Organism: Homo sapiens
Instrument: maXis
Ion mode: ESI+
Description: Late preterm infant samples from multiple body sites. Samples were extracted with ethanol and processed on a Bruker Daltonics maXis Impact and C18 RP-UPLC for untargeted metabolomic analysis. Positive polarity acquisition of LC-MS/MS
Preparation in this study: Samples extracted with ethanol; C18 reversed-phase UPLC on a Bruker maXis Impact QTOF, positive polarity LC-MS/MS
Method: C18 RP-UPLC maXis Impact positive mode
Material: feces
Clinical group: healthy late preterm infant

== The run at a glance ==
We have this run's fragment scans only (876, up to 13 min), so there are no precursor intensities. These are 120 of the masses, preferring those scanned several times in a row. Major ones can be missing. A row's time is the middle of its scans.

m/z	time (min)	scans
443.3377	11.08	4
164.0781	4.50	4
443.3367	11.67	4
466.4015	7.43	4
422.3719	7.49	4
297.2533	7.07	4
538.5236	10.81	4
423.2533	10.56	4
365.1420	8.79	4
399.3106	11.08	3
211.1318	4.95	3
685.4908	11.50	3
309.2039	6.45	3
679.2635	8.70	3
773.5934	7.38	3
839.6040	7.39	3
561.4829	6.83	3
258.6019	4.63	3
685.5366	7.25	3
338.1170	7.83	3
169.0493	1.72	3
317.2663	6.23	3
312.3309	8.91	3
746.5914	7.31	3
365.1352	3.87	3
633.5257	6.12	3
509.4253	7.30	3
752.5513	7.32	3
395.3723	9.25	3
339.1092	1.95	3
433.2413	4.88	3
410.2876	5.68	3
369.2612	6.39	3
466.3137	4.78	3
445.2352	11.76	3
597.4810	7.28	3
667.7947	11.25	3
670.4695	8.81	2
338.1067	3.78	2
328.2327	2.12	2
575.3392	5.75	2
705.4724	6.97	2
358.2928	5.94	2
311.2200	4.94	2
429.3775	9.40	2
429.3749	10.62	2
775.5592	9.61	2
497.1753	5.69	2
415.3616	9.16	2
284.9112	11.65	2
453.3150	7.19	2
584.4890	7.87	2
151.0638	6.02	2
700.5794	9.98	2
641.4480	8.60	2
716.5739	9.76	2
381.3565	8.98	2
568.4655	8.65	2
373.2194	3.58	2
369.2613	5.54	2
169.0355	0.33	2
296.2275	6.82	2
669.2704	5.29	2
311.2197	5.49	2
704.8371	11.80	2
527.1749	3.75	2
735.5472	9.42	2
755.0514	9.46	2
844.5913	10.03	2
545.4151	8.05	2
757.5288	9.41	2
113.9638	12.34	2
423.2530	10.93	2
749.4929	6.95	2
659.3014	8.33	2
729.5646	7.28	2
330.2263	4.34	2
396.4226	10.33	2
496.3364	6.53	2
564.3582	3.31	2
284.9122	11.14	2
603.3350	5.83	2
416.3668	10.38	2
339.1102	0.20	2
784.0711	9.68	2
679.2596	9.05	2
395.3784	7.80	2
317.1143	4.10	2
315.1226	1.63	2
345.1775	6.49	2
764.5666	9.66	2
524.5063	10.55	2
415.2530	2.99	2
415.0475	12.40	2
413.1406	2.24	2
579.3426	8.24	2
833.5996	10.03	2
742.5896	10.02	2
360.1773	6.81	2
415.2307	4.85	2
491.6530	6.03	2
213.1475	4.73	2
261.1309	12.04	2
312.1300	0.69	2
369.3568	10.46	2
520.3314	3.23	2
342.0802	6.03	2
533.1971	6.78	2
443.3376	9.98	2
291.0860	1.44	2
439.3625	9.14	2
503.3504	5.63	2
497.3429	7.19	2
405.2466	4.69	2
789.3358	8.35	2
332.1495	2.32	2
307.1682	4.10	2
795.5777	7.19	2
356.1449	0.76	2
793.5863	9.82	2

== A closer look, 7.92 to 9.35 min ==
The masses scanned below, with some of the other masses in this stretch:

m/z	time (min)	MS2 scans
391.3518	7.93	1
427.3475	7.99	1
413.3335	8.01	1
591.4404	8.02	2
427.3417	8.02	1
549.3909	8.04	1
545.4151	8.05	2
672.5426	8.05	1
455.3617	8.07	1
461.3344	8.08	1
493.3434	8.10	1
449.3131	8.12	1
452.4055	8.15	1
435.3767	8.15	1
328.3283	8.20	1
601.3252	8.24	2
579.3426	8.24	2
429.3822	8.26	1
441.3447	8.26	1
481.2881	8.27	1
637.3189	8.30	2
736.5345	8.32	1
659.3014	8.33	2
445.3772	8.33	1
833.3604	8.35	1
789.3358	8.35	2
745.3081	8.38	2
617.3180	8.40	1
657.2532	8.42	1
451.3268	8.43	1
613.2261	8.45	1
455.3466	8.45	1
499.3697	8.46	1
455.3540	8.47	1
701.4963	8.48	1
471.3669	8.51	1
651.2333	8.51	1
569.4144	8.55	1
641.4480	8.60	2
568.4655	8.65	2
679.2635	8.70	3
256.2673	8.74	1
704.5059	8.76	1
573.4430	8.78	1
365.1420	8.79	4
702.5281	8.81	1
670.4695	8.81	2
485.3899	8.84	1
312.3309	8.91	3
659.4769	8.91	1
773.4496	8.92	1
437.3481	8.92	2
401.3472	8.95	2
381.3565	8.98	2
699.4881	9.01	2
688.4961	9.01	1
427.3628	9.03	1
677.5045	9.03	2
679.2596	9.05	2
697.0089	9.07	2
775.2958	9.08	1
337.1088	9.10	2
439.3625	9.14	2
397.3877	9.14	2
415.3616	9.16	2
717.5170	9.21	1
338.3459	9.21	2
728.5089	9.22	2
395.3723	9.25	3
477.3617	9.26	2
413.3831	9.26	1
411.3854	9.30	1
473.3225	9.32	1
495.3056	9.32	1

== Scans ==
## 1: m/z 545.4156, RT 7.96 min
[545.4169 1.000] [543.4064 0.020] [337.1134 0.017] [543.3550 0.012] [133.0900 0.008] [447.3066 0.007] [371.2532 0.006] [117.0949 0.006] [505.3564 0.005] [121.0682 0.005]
Best ion formula, uncertain: C32H58NaO5+. This ion alone may not settle the call.

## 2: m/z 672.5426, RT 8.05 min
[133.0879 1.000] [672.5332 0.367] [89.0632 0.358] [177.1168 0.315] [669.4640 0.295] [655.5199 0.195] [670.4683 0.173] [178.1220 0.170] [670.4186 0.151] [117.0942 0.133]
Precursor loses NH3 to 655.5199. Best ion formula, uncertain: C38H74NO8+. A better scan would help confirm this.

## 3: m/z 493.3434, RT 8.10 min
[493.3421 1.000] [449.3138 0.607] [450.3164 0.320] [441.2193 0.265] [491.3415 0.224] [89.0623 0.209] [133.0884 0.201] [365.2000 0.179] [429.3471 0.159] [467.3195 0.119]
No confident match or formula.

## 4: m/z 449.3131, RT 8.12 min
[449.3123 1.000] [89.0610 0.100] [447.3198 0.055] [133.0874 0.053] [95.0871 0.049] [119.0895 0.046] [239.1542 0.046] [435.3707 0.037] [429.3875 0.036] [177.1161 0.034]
Small ions: 95.0871 C7H11+, 89.0610 C4H9O2+. Commonly read as 89.0610 (polyethylene glycol unit), though other structures fit.

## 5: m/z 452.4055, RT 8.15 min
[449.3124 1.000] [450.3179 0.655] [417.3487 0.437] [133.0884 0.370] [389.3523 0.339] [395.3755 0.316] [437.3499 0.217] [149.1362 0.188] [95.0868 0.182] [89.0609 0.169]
Small ions: 95.0868 C7H11+, 89.0609 C4H9O2+. Commonly read as 89.0609 (polyethylene glycol unit), though other structures fit.

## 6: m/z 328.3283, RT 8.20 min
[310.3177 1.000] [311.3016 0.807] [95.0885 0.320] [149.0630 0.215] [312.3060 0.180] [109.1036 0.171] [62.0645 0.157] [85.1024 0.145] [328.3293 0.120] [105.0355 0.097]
Precursor loses NH3 to 311.3016, H2O to 310.3177. Small ions: 85.1024 C6H13+.

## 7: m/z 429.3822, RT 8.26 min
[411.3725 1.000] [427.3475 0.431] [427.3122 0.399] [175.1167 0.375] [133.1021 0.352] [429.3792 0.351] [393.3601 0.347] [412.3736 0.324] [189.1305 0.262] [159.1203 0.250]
Precursor loses H2O to 411.3725, 2 H2O to 393.3601.

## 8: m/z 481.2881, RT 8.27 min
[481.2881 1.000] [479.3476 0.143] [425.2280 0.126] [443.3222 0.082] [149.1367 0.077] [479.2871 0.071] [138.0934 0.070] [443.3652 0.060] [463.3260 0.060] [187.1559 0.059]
Precursor loses C4H8 to 425.2280. Best ion formula, uncertain: C32H37N2O2+. A better scan would help confirm this.

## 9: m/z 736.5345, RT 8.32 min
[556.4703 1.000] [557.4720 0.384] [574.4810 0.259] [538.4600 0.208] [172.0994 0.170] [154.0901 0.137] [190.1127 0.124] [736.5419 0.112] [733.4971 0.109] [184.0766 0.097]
Precursor loses C6H10O5 to 574.4810, C6H12O6 to 556.4703.

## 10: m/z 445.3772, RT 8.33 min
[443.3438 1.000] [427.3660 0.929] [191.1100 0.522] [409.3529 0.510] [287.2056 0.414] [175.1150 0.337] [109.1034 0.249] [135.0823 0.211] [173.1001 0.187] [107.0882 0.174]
Precursor loses H2O to 427.3660, 2 H2O to 409.3529.

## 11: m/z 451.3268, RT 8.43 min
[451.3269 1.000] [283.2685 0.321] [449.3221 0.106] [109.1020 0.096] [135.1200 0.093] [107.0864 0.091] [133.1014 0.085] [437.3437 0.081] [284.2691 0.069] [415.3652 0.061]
Small ions: 109.1020 C8H13+, 107.0864 C8H11+.

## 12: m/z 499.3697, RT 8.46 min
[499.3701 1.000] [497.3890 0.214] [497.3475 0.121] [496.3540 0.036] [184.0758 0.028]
Best ion formula, uncertain: C30H52NaO4+. A better scan would help confirm this.

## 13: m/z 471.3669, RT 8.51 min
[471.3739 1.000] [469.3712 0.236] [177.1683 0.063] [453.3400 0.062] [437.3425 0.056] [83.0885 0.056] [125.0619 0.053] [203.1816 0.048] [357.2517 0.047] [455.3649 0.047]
No annotation.

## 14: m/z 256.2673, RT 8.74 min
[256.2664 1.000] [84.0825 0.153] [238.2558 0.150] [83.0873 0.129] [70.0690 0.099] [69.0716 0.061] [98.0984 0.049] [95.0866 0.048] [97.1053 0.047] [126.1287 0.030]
Precursor loses H2O to 238.2558. Small ions: 126.1287 C8H16N+, 84.0825 C5H10N+, 69.0716 C5H9+. Commonly read as 84.0825 (lysine or pipecolate immonium), though other structures fit.

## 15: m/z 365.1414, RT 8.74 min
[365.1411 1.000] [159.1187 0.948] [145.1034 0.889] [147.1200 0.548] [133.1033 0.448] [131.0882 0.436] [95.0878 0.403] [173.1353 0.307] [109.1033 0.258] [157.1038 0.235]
Tentative formulas, best first: C19H25O5S+ 0.33.

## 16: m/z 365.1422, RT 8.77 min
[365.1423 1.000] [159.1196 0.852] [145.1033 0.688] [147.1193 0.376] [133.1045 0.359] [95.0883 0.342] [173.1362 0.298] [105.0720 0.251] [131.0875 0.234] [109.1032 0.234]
Tentative formulas, best first: C19H25O5S+ 0.09.

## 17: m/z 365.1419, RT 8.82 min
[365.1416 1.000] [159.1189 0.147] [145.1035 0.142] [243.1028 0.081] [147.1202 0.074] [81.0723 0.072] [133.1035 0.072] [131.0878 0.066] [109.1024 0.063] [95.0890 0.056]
Small ions: 109.1024 C8H13+. Tentative formulas, best first: C19H25O5S+ 0.23.

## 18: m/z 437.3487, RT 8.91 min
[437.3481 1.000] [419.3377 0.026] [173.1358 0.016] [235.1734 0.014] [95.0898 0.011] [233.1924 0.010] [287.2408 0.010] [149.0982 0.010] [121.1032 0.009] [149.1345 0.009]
Precursor loses H2O to 419.3377.

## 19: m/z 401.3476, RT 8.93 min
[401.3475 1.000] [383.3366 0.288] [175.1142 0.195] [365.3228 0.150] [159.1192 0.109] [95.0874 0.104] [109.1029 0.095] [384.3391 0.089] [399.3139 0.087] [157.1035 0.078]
Precursor loses H2O to 383.3366.

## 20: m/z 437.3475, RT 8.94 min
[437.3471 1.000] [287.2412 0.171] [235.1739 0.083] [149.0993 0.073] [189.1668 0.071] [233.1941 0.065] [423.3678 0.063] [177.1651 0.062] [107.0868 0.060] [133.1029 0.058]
Small ions: 107.0868 C8H11+.

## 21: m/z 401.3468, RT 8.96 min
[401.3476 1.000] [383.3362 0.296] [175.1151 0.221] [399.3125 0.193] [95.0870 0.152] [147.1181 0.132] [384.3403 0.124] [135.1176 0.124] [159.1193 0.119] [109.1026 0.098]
Precursor loses H2O to 383.3362. Small ions: 135.1176 C10H15+, 109.1026 C8H13+, 95.0870 C7H11+.

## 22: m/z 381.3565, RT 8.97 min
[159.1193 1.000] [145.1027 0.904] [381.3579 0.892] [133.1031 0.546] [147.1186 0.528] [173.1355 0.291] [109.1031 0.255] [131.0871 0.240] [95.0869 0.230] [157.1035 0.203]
Small ions: 95.0869 C7H11+.

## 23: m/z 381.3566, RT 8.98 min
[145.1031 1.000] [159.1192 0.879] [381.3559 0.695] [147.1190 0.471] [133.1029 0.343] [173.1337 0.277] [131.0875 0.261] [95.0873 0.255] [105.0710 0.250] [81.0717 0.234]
Unknown.

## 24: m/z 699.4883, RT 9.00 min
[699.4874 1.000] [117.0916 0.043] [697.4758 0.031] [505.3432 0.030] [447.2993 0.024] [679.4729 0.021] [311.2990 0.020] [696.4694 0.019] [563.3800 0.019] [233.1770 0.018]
Best ion formula, uncertain: C39H72O8P+. This ion alone may not settle the call.

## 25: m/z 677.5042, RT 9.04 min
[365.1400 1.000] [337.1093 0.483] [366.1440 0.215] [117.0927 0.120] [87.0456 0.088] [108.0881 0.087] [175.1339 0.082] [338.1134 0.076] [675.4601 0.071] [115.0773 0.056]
Best ion formula, uncertain: C37H70N2NaO7+. A better scan would help confirm this.

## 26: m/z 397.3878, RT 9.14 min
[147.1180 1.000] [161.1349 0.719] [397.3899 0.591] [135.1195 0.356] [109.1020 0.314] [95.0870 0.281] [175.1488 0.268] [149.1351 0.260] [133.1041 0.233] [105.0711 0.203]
Small ions: 109.1020 C8H13+, 95.0870 C7H11+.

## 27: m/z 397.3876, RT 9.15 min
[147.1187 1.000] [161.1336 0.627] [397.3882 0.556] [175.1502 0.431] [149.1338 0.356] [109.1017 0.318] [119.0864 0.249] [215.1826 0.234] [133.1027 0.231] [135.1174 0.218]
Small ions: 149.1338 C11H17+, 135.1174 C10H15+, 109.1017 C8H13+.

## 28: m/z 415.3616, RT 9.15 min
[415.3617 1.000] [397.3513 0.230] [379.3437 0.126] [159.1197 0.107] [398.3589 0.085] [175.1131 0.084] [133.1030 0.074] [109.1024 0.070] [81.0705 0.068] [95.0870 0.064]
Precursor loses H2O to 397.3513, 2 H2O to 379.3437. Small ions: 109.1024 C8H13+, 95.0870 C7H11+, 81.0705 C6H9+.

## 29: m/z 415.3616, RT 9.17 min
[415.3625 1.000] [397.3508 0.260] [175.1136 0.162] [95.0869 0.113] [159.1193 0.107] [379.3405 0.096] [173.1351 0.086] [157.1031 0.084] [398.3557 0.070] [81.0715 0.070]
Precursor loses H2O to 397.3508, 2 H2O to 379.3405. Small ions: 95.0869 C7H11+, 81.0715 C6H9+.

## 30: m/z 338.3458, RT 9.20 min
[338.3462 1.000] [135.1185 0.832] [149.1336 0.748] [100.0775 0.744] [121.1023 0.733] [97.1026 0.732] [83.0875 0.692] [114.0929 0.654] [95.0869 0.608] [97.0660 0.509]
Small ions: 121.1023 C9H13+, 114.0929 C6H12NO+, 97.1026 C7H13+, 95.0869 C7H11+.

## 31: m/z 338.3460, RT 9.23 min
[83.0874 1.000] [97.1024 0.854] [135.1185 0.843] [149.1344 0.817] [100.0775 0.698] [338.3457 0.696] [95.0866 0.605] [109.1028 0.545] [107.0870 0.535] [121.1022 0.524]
Small ions: 121.1022 C9H13+, 109.1028 C8H13+, 107.0870 C8H11+, 97.1024 C7H13+, 95.0866 C7H11+.

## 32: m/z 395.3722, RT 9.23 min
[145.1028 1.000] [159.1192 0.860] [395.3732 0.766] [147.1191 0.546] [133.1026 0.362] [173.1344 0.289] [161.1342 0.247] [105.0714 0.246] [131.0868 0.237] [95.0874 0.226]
Not annotated.

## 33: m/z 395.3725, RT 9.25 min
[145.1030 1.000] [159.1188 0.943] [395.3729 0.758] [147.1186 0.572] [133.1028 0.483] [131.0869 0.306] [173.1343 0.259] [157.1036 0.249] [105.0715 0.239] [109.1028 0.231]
Small ions: 109.1028 C8H13+.

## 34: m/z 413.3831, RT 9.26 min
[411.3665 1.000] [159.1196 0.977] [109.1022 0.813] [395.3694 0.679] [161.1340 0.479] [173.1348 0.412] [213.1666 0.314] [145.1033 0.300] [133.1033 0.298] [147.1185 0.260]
Small ions: 109.1022 C8H13+.

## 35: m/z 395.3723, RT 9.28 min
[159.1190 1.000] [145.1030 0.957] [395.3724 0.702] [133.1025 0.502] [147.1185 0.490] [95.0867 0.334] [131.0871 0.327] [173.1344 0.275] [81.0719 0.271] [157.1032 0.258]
Small ions: 95.0867 C7H11+.

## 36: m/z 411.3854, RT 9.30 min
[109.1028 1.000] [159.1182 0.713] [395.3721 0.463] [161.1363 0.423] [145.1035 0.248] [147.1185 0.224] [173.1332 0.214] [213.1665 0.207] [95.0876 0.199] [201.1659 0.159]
Ion formula C26H51O3+; adduct and structure open. A better scan would help confirm this.

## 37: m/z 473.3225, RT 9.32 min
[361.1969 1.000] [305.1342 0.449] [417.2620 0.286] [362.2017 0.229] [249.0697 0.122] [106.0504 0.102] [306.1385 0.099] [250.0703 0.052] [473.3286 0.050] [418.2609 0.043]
Precursor loses C4H8 to 417.2620. Best ion formula, uncertain: C29H46O3P+. A better scan would help confirm this. Much of the strong signal is not assigned to this ion.

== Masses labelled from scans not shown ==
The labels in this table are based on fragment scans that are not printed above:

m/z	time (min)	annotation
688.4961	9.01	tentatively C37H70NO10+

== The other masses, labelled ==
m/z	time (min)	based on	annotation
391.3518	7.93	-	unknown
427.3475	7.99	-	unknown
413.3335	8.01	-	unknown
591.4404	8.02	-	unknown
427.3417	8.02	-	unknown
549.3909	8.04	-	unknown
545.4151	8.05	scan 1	tentatively C32H58NaO5+
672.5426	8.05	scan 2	tentatively C38H74NO8+
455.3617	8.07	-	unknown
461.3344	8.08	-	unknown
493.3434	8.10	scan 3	unknown
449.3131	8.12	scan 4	unknown
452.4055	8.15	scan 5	unknown
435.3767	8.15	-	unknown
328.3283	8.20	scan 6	unknown
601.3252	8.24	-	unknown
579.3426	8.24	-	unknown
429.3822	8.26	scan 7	unknown
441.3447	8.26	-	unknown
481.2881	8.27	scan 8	tentatively C32H37N2O2+
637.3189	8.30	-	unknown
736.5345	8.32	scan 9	unknown
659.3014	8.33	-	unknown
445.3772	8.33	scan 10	unknown
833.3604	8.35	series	likely a PEG-type polymer or detergent, in a series 44.026 Da apart in neutral mass
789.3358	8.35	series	likely a PEG-type polymer or detergent, in a series 44.026 Da apart in neutral mass
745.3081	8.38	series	likely a PEG-type polymer or detergent, in a series 44.026 Da apart in neutral mass
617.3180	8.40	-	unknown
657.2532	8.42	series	likely a PEG-type polymer or detergent, in a series 44.026 Da apart in neutral mass
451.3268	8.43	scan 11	unknown
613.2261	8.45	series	likely a PEG-type polymer or detergent, in a series 44.026 Da apart in neutral mass
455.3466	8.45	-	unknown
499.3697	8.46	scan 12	tentatively C30H52NaO4+
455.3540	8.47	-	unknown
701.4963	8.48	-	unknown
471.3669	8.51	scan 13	unknown
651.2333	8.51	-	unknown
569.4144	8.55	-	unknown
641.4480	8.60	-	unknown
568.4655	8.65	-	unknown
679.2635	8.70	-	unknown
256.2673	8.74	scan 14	unknown
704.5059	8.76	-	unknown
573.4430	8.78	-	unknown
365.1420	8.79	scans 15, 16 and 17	unknown
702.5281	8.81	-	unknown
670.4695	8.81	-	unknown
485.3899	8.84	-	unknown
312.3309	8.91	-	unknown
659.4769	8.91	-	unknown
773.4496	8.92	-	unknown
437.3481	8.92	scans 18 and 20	unknown
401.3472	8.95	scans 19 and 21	unknown
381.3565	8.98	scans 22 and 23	unknown
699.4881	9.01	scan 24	tentatively C39H72O8P+
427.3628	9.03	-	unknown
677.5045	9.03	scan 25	tentatively C37H70N2NaO7+
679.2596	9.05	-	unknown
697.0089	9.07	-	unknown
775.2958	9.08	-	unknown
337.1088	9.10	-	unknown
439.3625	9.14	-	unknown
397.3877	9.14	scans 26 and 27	unknown
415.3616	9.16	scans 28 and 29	unknown
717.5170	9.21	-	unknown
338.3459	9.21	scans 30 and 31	unknown
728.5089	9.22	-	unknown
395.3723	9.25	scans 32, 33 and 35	unknown
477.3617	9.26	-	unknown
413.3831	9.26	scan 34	unknown
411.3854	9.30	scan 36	probably C26H51O3+
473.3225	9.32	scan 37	tentatively C29H46O3P+ (the spectrum may be mixed)
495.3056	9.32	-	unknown